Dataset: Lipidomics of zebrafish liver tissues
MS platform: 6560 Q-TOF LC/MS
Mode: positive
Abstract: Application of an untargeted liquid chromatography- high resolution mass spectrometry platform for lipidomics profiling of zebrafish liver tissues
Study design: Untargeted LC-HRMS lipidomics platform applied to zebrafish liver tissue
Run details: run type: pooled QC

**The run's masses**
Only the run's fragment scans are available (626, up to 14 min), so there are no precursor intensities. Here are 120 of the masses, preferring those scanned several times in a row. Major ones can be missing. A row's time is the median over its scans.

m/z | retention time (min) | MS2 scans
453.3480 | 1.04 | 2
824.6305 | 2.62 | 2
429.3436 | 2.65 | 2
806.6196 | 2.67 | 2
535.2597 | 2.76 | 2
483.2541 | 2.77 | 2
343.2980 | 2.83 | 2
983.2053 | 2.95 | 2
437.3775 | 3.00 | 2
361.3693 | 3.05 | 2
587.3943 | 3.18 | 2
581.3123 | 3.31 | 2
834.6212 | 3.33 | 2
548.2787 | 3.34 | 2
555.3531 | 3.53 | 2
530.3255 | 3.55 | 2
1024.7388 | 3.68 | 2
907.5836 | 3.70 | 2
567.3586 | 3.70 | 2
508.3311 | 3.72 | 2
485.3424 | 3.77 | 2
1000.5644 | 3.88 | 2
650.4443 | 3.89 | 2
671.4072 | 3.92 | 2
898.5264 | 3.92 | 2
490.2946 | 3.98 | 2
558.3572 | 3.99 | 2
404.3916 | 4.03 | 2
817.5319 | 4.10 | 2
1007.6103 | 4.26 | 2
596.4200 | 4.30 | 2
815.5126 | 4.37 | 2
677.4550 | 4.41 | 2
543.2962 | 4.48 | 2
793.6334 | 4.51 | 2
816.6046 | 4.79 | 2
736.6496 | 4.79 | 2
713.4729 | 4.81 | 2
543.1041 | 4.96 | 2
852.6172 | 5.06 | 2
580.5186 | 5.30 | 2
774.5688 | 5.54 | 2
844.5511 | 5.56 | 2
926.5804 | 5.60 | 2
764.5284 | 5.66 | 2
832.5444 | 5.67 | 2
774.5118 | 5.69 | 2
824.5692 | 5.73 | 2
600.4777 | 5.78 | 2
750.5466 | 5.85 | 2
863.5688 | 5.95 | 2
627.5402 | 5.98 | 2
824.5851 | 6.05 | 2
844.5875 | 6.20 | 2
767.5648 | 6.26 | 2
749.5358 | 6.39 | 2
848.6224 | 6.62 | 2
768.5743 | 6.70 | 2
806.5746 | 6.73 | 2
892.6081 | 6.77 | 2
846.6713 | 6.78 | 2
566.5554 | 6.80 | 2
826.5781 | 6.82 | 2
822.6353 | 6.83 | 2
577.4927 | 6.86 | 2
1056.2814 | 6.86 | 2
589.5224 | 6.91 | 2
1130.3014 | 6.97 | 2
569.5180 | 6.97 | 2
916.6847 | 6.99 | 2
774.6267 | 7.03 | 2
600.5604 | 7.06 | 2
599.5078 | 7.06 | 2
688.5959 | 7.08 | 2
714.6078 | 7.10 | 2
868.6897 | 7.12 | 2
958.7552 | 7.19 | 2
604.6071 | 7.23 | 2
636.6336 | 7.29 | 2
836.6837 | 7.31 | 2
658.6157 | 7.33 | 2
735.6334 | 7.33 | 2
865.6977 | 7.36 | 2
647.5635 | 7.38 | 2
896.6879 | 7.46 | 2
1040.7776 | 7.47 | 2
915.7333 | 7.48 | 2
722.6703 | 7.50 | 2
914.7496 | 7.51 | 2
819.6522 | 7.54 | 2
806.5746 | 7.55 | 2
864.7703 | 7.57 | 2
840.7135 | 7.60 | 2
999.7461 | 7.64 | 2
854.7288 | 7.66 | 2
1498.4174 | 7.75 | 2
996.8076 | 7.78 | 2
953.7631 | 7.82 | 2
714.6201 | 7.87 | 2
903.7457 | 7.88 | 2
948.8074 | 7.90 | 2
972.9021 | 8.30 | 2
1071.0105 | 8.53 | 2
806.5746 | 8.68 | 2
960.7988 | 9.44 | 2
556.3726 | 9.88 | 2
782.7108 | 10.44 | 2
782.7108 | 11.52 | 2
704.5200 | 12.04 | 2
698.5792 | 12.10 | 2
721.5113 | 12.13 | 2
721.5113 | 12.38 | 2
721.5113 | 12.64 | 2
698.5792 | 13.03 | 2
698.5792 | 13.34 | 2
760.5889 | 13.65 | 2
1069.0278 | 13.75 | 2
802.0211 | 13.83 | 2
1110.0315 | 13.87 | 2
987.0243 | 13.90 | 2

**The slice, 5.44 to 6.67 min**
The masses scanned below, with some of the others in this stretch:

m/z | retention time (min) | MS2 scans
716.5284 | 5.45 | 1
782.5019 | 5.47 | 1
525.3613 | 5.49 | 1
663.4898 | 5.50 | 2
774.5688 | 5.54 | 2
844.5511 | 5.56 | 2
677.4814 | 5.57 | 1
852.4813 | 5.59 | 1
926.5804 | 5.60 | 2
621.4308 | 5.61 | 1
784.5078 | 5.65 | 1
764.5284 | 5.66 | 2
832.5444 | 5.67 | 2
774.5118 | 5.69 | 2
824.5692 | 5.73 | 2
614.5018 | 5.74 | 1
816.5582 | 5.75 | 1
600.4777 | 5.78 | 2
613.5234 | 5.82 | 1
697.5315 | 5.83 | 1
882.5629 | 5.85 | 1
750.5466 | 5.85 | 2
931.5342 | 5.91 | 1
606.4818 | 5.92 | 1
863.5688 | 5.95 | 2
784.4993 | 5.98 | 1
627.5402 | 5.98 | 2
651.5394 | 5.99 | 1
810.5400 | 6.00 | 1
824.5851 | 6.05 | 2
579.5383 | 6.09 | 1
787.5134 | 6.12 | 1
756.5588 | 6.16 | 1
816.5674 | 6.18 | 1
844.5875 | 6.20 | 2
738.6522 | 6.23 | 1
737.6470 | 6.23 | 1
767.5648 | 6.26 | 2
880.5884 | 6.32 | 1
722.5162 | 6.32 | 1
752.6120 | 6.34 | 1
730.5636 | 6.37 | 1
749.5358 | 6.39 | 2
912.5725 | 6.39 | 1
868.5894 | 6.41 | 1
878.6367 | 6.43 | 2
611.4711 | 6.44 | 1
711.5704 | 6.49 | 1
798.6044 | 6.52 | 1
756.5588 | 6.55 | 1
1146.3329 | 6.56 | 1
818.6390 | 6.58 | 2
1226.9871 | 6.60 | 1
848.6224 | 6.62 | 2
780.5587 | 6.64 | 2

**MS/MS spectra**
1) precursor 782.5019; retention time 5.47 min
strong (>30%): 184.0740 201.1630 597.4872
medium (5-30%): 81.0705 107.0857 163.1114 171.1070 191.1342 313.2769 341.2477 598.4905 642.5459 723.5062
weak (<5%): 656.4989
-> Fragments are those of a phosphatidylserine. Mass fits PS 36:5, C42H72NO10P, as [M+H]+. Sum composition; the individual chains are not resolved.
Fragment ions:
81.0705 = C6H9+
107.0857 = C8H11+
163.1114 = C11H15O+
201.1630 = C15H21+
313.2769 = C22H35N+•
341.2477 = C23H33O2+
642.5459 = C41H72NO4+

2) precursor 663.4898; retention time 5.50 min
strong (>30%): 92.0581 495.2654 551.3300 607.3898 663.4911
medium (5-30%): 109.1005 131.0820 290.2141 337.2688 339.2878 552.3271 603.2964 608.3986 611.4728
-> Small ions: 109.1005 C8H13+. Formula: undetermined. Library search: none.

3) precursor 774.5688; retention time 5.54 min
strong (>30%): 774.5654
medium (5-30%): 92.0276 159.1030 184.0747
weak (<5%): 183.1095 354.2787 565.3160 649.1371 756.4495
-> Likely the lipid PC 34:2;O (C42H80NO9P, [M+H]+). Estimated probability 0.74.
Fragment ions:
159.1030 = C11H13N+•
184.0747 = C12H10NO+
774.5654 = C42H81NO9P+ (precursor)

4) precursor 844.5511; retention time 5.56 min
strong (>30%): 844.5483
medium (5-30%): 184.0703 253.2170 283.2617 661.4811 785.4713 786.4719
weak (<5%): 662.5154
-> Likely formula C46H80NO9P ([M+Na]+, ion C46H80NNaO9P+). Estimated probability 0.82.
Fragment ions:
253.2170 = C16H29O2+
283.2617 = C18H35O2+
785.4713 = C43H71NaO9P+ (loss of C3H9N)
786.4719 = C42H70NNaO9P+ (loss of C4H10)
844.5483 = C46H80NNaO9P+ (precursor)

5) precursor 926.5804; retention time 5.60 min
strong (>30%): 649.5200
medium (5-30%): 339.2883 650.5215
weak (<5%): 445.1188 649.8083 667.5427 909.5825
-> Tentative composition C49H85NO13P+. Estimated probability 0.72.
Fragment ions:
339.2883 = C21H39O3+

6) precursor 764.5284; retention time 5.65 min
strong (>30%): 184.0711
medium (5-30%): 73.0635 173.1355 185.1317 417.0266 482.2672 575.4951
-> Composition C43H75NO8P+; not identified further. This scan alone may not settle the call.

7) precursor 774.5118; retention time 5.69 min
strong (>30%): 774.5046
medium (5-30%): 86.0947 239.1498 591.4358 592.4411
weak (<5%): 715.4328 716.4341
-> Tentative composition C42H74NNaO8P+.

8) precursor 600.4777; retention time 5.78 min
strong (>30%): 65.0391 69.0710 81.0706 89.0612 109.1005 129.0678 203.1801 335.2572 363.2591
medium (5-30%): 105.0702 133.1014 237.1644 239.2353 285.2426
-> Small ions: 133.1014 C10H13+, 109.1005 C8H13+, 105.0702 C8H9+, 81.0706 C6H9+, 65.0391 C5H5+. Formula: undetermined. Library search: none.

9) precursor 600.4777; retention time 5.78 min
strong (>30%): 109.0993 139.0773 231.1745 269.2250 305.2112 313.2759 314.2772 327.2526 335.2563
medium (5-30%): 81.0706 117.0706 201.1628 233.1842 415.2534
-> Small ions: 117.0706 C9H9+, 81.0706 C6H9+. Formula: undetermined. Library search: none.

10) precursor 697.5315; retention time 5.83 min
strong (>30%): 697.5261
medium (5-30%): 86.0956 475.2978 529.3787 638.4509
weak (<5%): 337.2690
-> Likely the lipid SM 32:1;O2 (C37H75N2O6P, [M+Na]+). Estimated probability 0.81.
Fragment ions:
86.0956 = C5H12N+
529.3787 = C28H54N2O5P+
638.4509 = C34H66NNaO6P+ (loss of C3H9N)
697.5261 = C37H75N2NaO6P+ (precursor)

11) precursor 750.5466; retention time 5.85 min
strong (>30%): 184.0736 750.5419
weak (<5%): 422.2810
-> Likely formula C43H76NO7P ([M+H]+, ion C43H77NO7P+). Estimated probability 0.87. Class: Glycerophospholipids. This scan alone may not settle the call.
Fragment ions:
184.0736 = C5H15NO4P+
422.2810 = C24H41NO3P+
750.5419 = C43H77NO7P+ (precursor)

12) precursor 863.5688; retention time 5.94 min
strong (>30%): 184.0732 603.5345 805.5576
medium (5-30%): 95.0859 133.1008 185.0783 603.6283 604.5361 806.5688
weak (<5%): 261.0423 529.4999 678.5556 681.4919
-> Small ions: 133.1008 C10H13+, 95.0859 C7H11+. Formula: undetermined. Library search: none.

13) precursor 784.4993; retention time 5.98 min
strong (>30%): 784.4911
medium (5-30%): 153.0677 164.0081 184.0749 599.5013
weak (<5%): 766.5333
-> Tentative composition C43H72NNaO8P+. This ion alone may not settle the call. Estimated probability 0.66.
Fragment ions:
164.0081 = C2H8NNaO4P+
184.0749 = C12H10NO+
784.4911 = C43H72NNaO8P+ (precursor)

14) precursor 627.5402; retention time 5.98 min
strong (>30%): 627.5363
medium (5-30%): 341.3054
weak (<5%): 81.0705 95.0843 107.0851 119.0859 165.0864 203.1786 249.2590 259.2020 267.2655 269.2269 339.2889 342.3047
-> Tentative composition C41H71O4+. This scan alone may not settle the call. Estimated probability 0.68.
Fragment ions:
81.0705 = C6H9+
95.0843 = C7H11+
107.0851 = C8H11+
119.0859 = C9H11+
203.1786 = C15H23+
249.2590 = C18H33+
269.2269 = C20H29+
339.2889 = C21H39O3+
341.3054 = C21H41O3+
627.5363 = C41H71O4+ (precursor)

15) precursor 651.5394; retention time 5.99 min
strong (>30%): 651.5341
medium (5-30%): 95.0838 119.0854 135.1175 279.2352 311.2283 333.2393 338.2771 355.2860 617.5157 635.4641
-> Small ions: 135.1175 C10H15+, 119.0854 C9H11+. Formula: undetermined. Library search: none.

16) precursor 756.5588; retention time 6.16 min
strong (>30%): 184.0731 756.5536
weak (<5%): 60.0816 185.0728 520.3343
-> Composition C42H79NO8P+; not identified further. Estimated probability 0.91.
Fragment ions:
184.0731 = C5H15NO4P+
756.5536 = C42H79NO8P+ (precursor)

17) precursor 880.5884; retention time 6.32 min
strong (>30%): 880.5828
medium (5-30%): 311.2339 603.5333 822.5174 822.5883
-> Likely formula C50H84NO8P ([M+Na]+, ion C50H84NNaO8P+). This scan alone may not settle the call. Estimated probability 0.73.
Fragment ions:
822.5174 = C47H76NaO8P+•
880.5828 = C50H84NNaO8P+ (precursor)

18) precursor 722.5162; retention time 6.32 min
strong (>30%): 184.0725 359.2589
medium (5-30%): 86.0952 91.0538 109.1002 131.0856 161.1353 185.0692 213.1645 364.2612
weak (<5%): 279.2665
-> Composition C41H73NO7P+; not identified further. Estimated probability 0.97.
Fragment ions:
91.0538 = C7H7+
109.1002 = C8H13+
131.0856 = C10H11+
184.0725 = C5H15NO4P+
185.0692 = C8H11NO4+•
213.1645 = C16H21+
359.2589 = C23H35O3+

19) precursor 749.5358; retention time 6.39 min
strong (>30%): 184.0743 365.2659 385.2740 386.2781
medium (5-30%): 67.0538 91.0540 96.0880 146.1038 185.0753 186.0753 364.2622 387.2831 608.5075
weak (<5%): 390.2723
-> Neutral losses: C2H8NO4P to 608.5075. Small ions: 91.0540 C7H7+, 67.0538 C5H7+. Commonly read as 91.0540 (benzyl or tropylium), though other structures fit. Formula: undetermined. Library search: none.

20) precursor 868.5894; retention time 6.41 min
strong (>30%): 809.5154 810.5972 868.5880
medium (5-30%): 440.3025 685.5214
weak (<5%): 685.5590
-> Tentative composition C49H84NNaO8P+.

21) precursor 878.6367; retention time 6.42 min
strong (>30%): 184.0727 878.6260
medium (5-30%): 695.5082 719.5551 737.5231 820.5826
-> Likely formula C50H88NO9P ([M+H]+, ion C50H89NO9P+). Estimated probability 0.81.
Fragment ions:
184.0727 = C5H15NO4P+
820.5826 = C47H83NO8P+ (loss of C3H6O)
878.6260 = C50H89NO9P+ (precursor)

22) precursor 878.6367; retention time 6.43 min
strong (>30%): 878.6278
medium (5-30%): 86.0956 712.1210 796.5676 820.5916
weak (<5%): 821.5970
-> Tentative composition C50H89NO9P+. This scan alone may not settle the call. Estimated probability 0.80.
Fragment ions:
86.0956 = C5H12N+
820.5916 = C48H85O8P+•
878.6278 = C50H89NO9P+ (precursor)

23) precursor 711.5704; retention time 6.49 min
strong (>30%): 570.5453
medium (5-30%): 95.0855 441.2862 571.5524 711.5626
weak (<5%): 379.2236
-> Neutral losses: C2H8NO4P to 570.5453. Small ions: 95.0855 C7H11+. Formula: undetermined. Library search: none.

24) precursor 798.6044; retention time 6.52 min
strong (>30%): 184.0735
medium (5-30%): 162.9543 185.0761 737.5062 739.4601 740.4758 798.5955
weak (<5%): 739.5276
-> Likely formula C45H84NO8P ([M+H]+, ion C45H85NO8P+). Estimated probability 0.96.
Fragment ions:
184.0735 = C5H15NO4P+
798.5955 = C45H85NO8P+ (precursor)

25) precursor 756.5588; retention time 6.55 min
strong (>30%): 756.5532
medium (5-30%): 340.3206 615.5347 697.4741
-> Tentative composition C42H79NO8P+. Estimated probability 0.81.
Fragment ions:
340.3206 = C21H42NO2+
615.5347 = C40H71O4+
756.5532 = C42H79NO8P+ (precursor)

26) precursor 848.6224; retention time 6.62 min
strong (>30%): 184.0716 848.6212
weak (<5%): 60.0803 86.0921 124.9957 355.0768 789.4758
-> Composition C49H87NO8P+; not identified further. Estimated probability 0.99.
Fragment ions:
848.6212 = C49H87NO8P+ (precursor)

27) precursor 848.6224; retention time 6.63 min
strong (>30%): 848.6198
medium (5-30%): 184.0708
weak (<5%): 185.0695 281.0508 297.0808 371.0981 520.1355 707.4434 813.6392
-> Tentative composition C49H87NO8P+.

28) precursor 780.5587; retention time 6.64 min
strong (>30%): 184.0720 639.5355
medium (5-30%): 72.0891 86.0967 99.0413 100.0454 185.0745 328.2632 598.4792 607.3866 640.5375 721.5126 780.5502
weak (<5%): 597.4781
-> Composition C44H79NO8P+; not identified further. Estimated probability 1.00. Class: Glycerophospholipids.
Fragment ions:
86.0967 = C5H12N+
184.0720 = C5H15NO4P+
328.2632 = C22H34NO+
639.5355 = C42H71O4+
721.5126 = C42H74O7P+ (loss of C2H5NO)
780.5502 = C44H79NO8P+ (precursor)

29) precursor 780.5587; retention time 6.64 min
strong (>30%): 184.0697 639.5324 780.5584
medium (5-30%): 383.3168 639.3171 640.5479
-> Tentative composition C44H79NO8P+.

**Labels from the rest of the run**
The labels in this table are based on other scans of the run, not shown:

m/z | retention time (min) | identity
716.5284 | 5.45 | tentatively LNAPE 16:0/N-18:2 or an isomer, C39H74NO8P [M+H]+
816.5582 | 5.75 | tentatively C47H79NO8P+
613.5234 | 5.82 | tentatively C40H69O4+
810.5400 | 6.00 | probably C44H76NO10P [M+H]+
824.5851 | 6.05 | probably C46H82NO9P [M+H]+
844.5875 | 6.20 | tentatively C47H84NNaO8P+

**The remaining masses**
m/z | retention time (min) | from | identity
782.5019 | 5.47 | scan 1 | PS 36:5, C42H72NO10P [M+H]+
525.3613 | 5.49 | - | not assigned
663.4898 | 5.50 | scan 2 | not assigned
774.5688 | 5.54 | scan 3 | likely PC 34:2;O, C42H80NO9P [M+H]+
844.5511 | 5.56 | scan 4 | probably C46H80NO9P [M+Na]+
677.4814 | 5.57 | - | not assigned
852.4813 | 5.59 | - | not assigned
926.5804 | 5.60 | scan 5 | tentatively C49H85NO13P+
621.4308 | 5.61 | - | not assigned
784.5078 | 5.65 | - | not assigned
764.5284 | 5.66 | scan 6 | probably C43H75NO8P+
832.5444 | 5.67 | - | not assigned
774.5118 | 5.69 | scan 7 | tentatively C42H74NNaO8P+
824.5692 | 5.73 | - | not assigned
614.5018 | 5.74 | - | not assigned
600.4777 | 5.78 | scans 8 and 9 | not assigned
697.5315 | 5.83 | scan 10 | likely SM 32:1;O2, C37H75N2O6P [M+Na]+
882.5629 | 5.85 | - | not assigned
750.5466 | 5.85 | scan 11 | probably C43H76NO7P [M+H]+
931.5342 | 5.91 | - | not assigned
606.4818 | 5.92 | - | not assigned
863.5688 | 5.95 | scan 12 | not assigned
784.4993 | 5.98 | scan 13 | tentatively C43H72NNaO8P+
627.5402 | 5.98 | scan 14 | tentatively C41H71O4+
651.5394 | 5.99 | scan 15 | not assigned
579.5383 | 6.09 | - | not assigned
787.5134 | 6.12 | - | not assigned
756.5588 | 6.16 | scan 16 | C42H79NO8P+
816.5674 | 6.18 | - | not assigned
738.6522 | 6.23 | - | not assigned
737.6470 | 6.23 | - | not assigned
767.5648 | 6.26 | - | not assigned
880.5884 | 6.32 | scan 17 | probably C50H84NO8P [M+Na]+
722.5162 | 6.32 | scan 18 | C41H73NO7P+
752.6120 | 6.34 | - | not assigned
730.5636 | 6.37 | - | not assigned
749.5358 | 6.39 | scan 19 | not assigned
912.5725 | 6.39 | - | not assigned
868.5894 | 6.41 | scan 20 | tentatively C49H84NNaO8P+
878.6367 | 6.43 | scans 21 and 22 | probably C50H88NO9P [M+H]+
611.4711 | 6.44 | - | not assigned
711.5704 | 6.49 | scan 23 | not assigned
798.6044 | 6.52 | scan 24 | probably C45H84NO8P [M+H]+
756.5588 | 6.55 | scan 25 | tentatively C42H79NO8P+
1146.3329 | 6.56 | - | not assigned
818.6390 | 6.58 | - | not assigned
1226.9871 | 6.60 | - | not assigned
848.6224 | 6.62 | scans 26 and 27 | C49H87NO8P+
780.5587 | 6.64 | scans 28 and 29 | C44H79NO8P+